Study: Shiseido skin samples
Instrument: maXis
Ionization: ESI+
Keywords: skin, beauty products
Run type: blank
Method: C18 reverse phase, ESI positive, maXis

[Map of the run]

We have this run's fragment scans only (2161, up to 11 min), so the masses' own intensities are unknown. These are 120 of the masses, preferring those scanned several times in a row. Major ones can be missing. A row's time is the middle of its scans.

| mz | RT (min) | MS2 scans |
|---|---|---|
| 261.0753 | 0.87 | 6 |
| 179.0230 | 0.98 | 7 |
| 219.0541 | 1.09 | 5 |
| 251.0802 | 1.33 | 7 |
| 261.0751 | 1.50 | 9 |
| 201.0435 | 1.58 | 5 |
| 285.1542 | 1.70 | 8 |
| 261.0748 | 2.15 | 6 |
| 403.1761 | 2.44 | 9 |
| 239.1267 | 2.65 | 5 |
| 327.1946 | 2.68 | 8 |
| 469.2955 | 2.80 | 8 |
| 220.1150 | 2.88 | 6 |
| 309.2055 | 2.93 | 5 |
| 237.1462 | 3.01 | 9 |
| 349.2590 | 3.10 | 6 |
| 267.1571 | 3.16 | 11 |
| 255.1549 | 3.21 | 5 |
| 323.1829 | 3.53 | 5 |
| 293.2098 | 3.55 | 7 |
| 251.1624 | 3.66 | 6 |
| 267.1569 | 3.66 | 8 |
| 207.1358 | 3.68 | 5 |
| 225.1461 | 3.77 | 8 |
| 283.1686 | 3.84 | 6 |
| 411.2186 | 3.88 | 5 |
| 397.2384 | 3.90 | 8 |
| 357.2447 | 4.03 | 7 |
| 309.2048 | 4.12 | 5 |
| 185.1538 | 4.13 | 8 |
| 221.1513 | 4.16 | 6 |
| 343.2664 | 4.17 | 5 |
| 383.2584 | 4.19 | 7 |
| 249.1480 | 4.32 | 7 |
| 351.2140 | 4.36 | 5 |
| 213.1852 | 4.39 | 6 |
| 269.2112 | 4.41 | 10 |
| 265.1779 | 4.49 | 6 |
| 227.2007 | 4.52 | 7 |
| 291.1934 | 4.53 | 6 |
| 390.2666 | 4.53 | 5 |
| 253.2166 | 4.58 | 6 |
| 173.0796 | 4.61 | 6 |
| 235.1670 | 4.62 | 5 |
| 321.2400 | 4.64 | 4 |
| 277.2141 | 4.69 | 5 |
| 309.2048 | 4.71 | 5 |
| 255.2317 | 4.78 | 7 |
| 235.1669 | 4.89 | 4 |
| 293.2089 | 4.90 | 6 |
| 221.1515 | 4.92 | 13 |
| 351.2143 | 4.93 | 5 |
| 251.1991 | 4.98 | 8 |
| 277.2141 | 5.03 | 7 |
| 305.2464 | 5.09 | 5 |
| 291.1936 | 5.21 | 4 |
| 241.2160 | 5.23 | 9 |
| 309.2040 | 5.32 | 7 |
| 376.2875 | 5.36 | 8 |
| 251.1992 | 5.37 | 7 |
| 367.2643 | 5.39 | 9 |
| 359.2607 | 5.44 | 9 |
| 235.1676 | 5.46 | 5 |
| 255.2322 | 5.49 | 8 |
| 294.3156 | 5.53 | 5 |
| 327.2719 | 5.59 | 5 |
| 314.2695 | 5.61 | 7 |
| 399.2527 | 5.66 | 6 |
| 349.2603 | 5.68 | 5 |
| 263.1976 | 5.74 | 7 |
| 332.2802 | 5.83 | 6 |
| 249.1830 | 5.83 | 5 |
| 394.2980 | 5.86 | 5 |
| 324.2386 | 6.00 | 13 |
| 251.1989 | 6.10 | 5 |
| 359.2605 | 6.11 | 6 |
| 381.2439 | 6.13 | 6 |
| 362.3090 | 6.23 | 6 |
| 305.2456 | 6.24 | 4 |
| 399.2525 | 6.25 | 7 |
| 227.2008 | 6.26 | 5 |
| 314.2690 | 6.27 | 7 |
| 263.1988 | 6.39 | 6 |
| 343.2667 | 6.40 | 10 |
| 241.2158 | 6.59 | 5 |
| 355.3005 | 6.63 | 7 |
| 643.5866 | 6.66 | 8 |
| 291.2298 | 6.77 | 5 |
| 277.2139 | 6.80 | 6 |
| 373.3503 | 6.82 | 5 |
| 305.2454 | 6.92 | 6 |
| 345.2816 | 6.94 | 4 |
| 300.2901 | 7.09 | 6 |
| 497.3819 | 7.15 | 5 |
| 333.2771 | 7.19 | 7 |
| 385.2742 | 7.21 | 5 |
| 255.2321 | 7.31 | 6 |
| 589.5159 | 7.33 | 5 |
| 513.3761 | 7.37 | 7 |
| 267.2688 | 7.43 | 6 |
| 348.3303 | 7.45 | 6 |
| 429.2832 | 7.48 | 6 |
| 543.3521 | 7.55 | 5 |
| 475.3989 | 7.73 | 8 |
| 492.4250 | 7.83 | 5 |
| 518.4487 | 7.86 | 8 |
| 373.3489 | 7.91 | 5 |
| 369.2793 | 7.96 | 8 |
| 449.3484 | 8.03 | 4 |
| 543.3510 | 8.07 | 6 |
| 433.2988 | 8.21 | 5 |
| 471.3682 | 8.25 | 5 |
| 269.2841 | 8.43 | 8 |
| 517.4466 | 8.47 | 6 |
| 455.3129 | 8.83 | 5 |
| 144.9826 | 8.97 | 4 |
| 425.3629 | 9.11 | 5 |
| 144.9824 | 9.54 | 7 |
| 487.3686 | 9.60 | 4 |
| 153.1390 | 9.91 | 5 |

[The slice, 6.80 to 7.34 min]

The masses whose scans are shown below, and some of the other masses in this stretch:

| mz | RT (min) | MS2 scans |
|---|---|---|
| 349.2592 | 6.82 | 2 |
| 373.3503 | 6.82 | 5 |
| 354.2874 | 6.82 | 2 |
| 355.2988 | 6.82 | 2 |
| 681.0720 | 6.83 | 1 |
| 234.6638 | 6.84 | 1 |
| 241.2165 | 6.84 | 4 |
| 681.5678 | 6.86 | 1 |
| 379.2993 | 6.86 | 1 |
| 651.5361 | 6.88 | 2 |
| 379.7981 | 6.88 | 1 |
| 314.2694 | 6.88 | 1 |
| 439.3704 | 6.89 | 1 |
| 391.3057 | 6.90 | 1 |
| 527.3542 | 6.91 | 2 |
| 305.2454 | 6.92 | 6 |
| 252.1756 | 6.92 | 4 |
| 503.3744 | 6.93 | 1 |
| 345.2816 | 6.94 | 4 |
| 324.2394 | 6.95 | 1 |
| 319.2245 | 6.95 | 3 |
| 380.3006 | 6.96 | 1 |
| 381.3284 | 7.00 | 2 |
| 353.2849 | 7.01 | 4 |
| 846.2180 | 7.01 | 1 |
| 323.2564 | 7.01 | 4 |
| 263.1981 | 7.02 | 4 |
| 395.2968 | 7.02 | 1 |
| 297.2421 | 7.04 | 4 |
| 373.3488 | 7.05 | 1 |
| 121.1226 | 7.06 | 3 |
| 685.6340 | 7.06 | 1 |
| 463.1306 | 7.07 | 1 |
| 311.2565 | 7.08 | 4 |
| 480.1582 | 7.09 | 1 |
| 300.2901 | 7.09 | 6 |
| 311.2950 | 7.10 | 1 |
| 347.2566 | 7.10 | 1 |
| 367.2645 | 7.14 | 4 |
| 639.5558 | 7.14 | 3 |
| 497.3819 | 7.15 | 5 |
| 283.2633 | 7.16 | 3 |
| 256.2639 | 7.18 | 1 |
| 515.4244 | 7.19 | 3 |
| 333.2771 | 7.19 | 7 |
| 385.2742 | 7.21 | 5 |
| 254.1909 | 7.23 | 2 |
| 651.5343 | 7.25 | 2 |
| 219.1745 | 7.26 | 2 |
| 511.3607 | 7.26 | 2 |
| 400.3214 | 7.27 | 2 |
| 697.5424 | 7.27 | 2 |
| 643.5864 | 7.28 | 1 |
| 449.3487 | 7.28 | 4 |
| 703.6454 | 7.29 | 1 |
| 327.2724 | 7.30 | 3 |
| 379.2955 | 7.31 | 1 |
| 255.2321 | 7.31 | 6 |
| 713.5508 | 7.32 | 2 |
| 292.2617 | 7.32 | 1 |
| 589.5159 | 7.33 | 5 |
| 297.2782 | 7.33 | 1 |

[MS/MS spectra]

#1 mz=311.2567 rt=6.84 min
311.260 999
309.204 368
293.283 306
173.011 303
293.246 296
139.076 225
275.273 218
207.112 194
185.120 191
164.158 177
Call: Precursor loses H2O to 293.246.

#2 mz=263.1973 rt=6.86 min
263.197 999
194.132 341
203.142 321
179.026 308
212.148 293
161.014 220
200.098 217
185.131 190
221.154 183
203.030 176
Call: The ion is C15H28NaO2+. Another ion of the same compound would help confirm this. Some main peaks are unassigned, so the spectrum may be mixed.

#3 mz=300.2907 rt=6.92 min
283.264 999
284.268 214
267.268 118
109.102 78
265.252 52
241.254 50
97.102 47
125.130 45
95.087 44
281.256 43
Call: The ion is C18H38NO2+. Estimated probability 0.99.
Assigned peaks:
  m/z 283.264 C18H35O2+ (NH3 lost)
  m/z 265.252 C18H33O+ (H2O + NH3 lost)
  m/z 241.254 C16H33O+ (C2H5NO lost)
  m/z 109.102 C8H13+
  m/z 97.102 C7H13+
  m/z 95.087 C7H11+

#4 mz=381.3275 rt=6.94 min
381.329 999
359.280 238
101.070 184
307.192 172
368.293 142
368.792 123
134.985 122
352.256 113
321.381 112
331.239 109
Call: Fragments with one fitting formula: 101.070 C4H9N2O+.

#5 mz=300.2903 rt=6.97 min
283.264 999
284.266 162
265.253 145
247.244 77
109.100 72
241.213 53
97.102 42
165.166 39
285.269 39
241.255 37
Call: The ion is C18H38NO2+. Estimated probability 0.96.
Assigned peaks:
  m/z 283.264 C18H35O2+ (NH3 lost)
  m/z 265.253 C18H33O+ (H2O + NH3 lost)
  m/z 247.244 C18H31+ (2 H2O + NH3 lost)
  m/z 109.100 C8H13+
  m/z 97.102 C7H13+

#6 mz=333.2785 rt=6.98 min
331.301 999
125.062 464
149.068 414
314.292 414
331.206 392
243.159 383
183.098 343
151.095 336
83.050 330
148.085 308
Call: Unknown.

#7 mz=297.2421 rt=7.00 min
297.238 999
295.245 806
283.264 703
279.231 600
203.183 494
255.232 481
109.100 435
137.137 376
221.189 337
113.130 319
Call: Precursor loses H2O to 279.231, C2H2O to 255.232.

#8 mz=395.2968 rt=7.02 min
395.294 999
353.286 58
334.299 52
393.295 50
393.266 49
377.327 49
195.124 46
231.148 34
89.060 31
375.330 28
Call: Precursor loses C2H2O to 353.286. Fragments with one fitting formula: 89.060 C4H9O2+. Possible markers: 89.060 (polyethylene glycol unit).

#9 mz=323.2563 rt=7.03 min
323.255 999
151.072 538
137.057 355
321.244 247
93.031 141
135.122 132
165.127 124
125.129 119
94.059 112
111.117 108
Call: Fragments with one fitting formula: 111.117 C8H15+.

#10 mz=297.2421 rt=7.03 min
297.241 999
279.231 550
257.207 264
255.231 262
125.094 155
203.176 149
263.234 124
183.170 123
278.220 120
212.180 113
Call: Best ion formula, uncertain: C18H33O3+.

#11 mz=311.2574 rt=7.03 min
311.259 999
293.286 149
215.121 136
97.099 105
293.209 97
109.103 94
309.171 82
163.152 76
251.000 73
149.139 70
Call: Best ion formula, uncertain: C19H35O3+. Another ion of the same compound would help confirm this.

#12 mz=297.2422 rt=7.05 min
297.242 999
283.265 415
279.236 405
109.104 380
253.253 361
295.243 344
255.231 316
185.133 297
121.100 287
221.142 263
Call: Best ion formula, uncertain: C18H33O3+. Some main peaks are unassigned, so the spectrum may be mixed.

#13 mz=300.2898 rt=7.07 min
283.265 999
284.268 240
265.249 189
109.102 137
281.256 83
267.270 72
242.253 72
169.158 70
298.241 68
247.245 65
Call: The ion is C18H38NO2+. Estimated probability 0.92.
Assigned peaks:
  m/z 283.265 C18H35O2+ (NH3 lost)
  m/z 247.245 C18H31+ (2 H2O + NH3 lost)
  m/z 169.158 C11H21O+
  m/z 109.102 C8H13+

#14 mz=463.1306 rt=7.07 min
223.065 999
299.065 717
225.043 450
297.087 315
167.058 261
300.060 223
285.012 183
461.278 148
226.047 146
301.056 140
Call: Reads as siloxane background ion. Estimated probability 0.76.

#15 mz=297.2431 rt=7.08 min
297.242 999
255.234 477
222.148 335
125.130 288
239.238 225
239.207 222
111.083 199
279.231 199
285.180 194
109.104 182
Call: Best ion formula, uncertain: C18H33O3+. Some main peaks are unassigned, so the spectrum may be mixed.

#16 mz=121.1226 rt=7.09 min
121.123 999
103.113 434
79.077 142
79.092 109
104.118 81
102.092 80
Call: Precursor loses H2O to 103.113. Fragments with one fitting formula: 103.113 C6H15O+.

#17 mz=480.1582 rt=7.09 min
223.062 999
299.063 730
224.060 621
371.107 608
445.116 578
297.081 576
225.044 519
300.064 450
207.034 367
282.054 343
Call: Reads as siloxane background ion. Estimated probability 0.68.

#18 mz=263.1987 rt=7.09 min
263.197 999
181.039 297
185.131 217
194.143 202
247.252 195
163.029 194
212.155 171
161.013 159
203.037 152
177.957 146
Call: Not annotated.

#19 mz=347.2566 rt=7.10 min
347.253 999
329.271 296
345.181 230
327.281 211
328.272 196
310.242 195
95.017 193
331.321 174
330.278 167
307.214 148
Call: Unknown.

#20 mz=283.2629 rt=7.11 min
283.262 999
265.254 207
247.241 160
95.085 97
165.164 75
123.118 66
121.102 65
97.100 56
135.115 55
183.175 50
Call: The ion is C18H35O2+. Estimated probability 1.00.
Assigned peaks:
  m/z 283.262 C18H35O2+ (precursor)
  m/z 265.254 C18H33O+ (H2O lost)
  m/z 247.241 C18H31+ (2 H2O lost)
  m/z 183.175 C12H23O+
  m/z 165.164 C12H21+
  m/z 123.118 C9H15+
  m/z 121.102 C9H13+
  m/z 97.100 C7H13+
  m/z 95.085 C7H11+

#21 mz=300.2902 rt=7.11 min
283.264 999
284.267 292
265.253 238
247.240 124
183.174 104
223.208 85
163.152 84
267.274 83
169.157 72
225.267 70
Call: The ion is C18H38NO2+. Estimated probability 0.98.
Assigned peaks:
  m/z 283.264 C18H35O2+ (NH3 lost)
  m/z 265.253 C18H33O+ (H2O + NH3 lost)
  m/z 247.240 C18H31+ (2 H2O + NH3 lost)
  m/z 223.208 C15H27O+
  m/z 183.174 C12H23O+

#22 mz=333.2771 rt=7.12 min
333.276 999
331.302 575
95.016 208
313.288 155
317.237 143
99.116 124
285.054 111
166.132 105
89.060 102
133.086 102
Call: Fragments with one fitting formula: 99.116 C7H15+, 89.060 C4H9O2+. Possible markers: 89.060 (polyethylene glycol unit).

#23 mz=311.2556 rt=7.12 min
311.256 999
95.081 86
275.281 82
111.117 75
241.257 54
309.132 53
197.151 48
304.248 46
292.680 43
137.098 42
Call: Precursor loses HCl to 275.281. Fragments with one fitting formula: 111.117 C8H15+.

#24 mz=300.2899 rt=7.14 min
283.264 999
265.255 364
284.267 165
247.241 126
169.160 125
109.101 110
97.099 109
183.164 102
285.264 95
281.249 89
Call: The ion is C18H38NO2+. Estimated probability 0.98.
Assigned peaks:
  m/z 283.264 C18H35O2+ (NH3 lost)
  m/z 265.255 C18H33O+ (H2O + NH3 lost)
  m/z 247.241 C18H31+ (2 H2O + NH3 lost)
  m/z 169.160 C11H21O+
  m/z 109.101 C8H13+

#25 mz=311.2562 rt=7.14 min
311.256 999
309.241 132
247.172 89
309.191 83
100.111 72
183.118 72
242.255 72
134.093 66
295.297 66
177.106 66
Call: Fragments with one fitting formula: 100.111 C6H14N+.

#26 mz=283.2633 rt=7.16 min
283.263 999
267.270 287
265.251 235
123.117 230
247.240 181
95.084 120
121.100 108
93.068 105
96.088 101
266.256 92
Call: The ion is C18H35O2+. Estimated probability 0.98.
Assigned peaks:
  m/z 283.263 C18H35O2+ (precursor)
  m/z 265.251 C18H33O+ (H2O lost)
  m/z 247.240 C18H31+ (2 H2O lost)
  m/z 123.117 C9H15+
  m/z 121.100 C9H13+
  m/z 95.084 C7H11+
  m/z 93.068 C7H9+

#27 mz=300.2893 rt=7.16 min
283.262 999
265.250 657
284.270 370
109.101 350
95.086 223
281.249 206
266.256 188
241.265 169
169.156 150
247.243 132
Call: The ion is C18H38NO2+. Estimated probability 1.00.
Assigned peaks:
  m/z 283.262 C18H35O2+ (NH3 lost)
  m/z 265.250 C18H33O+ (H2O + NH3 lost)
  m/z 247.243 C18H31+ (2 H2O + NH3 lost)
  m/z 109.101 C8H13+
  m/z 95.086 C7H11+

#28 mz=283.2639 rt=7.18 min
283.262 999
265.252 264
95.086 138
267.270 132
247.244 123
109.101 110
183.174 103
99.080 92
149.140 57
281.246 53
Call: The ion is C18H35O2+. Estimated probability 0.98.
Assigned peaks:
  m/z 283.262 C18H35O2+ (precursor)
  m/z 265.252 C18H33O+ (H2O lost)
  m/z 247.244 C18H31+ (2 H2O lost)
  m/z 183.174 C12H23O+
  m/z 109.101 C8H13+
  m/z 99.080 C6H11O+
  m/z 95.086 C7H11+

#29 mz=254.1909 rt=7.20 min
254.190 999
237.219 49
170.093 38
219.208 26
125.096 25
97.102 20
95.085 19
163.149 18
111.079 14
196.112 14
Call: Fragments with one fitting formula: 163.149 C12H19+, 97.102 C7H13+.

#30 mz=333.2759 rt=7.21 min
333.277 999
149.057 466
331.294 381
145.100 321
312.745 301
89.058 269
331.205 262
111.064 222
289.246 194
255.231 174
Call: Precursor loses C6H6 to 255.231. Fragments with one fitting formula: 89.058 C4H9O2+. Possible markers: 89.058 (polyethylene glycol unit).

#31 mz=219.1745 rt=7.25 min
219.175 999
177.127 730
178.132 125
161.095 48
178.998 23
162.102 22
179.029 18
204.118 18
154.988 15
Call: The ion is C15H23O+. Estimated probability 0.97.
Assigned peaks:
  m/z 219.175 C15H23O+ (precursor)
  m/z 177.127 C12H17O+ (C3H6 lost)
  m/z 161.095 C11H13O+ (C4H10 lost)

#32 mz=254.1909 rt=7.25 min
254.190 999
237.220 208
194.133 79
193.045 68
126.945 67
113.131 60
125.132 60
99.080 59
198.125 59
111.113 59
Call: Fragments with one fitting formula: 125.132 C9H17+, 113.131 C8H17+.

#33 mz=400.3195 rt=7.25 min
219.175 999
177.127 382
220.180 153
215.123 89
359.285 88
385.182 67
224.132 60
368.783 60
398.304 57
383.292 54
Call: Best ion formula, uncertain: C26H42NO2+. Estimated probability 0.52.
Assigned peaks:
  m/z 383.292 C26H39O2+ (NH3 lost)
  m/z 219.175 C15H23O+
  m/z 177.127 C12H17O+
Possible structures for C26H38O2 [M+NH4]+ (probability):
  21% AO44B25, CCCC(c1cc(C(C)(C)C)c(O)cc1C)c1cc(C(C)(C)C)c(O)cc1C
  79% other

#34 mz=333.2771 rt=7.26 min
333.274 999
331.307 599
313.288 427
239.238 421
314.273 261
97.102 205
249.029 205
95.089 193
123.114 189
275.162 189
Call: Best ion formula, uncertain: C20H38NaO2+. Another ion of the same compound would help confirm this. Some main peaks are unassigned, so the spectrum may be mixed.

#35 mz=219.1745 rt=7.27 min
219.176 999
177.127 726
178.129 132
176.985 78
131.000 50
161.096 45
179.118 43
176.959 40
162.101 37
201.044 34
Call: Best ion formula, uncertain: C15H23O+. Estimated probability 0.75.
Assigned peaks:
  m/z 219.176 C15H23O+ (precursor)
  m/z 177.127 C12H17O+ (C3H6 lost)
  m/z 161.096 C11H13O+ (C4H10 lost)
Possible structures for C15H22O [M+H]+ (probability):
  11% Germazone, CC(C)=C1CC2C3(C)CCCC2(C)C3C1=O
  89% other

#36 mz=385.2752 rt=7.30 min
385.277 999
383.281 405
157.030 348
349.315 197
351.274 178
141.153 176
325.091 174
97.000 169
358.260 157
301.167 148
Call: No annotation.

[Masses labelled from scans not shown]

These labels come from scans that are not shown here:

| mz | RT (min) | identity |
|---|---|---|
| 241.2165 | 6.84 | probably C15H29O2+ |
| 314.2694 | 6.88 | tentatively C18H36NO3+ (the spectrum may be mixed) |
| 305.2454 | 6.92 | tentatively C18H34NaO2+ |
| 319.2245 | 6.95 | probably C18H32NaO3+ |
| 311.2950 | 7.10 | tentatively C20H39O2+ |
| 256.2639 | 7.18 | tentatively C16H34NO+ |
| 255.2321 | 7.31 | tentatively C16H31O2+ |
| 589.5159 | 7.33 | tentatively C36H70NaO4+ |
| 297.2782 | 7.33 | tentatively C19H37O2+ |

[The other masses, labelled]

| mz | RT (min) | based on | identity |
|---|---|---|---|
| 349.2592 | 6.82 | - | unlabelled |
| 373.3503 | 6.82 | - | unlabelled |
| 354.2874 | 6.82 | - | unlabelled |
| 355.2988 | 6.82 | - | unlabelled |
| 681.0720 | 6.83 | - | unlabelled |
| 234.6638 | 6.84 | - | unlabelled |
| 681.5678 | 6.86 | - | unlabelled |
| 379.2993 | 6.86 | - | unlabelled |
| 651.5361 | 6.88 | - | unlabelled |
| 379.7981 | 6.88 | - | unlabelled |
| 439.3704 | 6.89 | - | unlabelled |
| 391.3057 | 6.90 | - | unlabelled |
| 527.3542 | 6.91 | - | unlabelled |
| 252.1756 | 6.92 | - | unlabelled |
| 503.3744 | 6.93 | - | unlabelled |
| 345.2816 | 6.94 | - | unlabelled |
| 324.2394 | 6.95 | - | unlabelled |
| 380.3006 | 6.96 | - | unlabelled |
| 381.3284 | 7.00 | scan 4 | unlabelled |
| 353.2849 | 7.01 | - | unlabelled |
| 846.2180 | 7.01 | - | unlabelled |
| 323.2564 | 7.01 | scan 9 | unlabelled |
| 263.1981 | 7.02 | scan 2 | probably C15H28NaO2+ (the spectrum may be mixed) |
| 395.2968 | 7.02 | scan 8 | unlabelled |
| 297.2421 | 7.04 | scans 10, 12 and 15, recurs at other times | tentatively C18H33O3+ (perhaps background, or a peak's tail) |
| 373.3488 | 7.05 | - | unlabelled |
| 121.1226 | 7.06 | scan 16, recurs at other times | unlabelled (perhaps background, or a peak's tail) |
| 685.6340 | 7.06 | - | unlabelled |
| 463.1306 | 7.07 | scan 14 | probably a siloxane background ion |
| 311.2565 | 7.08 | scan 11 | tentatively C19H35O3+ |
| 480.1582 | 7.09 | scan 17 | probably a siloxane background ion |
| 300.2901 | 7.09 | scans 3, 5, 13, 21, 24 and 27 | C18H38NO2+ |
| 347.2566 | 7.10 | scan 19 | unlabelled |
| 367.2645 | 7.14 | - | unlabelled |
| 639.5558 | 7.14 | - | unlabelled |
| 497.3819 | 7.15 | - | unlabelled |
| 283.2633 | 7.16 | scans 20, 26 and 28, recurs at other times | C18H35O2+ (perhaps background, or a peak's tail) |
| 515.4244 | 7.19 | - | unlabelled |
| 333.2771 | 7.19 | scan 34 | tentatively C20H38NaO2+ (the spectrum may be mixed) |
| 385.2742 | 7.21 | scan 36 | unlabelled |
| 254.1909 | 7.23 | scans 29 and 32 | unlabelled |
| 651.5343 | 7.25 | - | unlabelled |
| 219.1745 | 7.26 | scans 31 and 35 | C15H23O+ |
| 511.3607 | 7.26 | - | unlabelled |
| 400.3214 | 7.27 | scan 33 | tentatively C26H42NO2+ |
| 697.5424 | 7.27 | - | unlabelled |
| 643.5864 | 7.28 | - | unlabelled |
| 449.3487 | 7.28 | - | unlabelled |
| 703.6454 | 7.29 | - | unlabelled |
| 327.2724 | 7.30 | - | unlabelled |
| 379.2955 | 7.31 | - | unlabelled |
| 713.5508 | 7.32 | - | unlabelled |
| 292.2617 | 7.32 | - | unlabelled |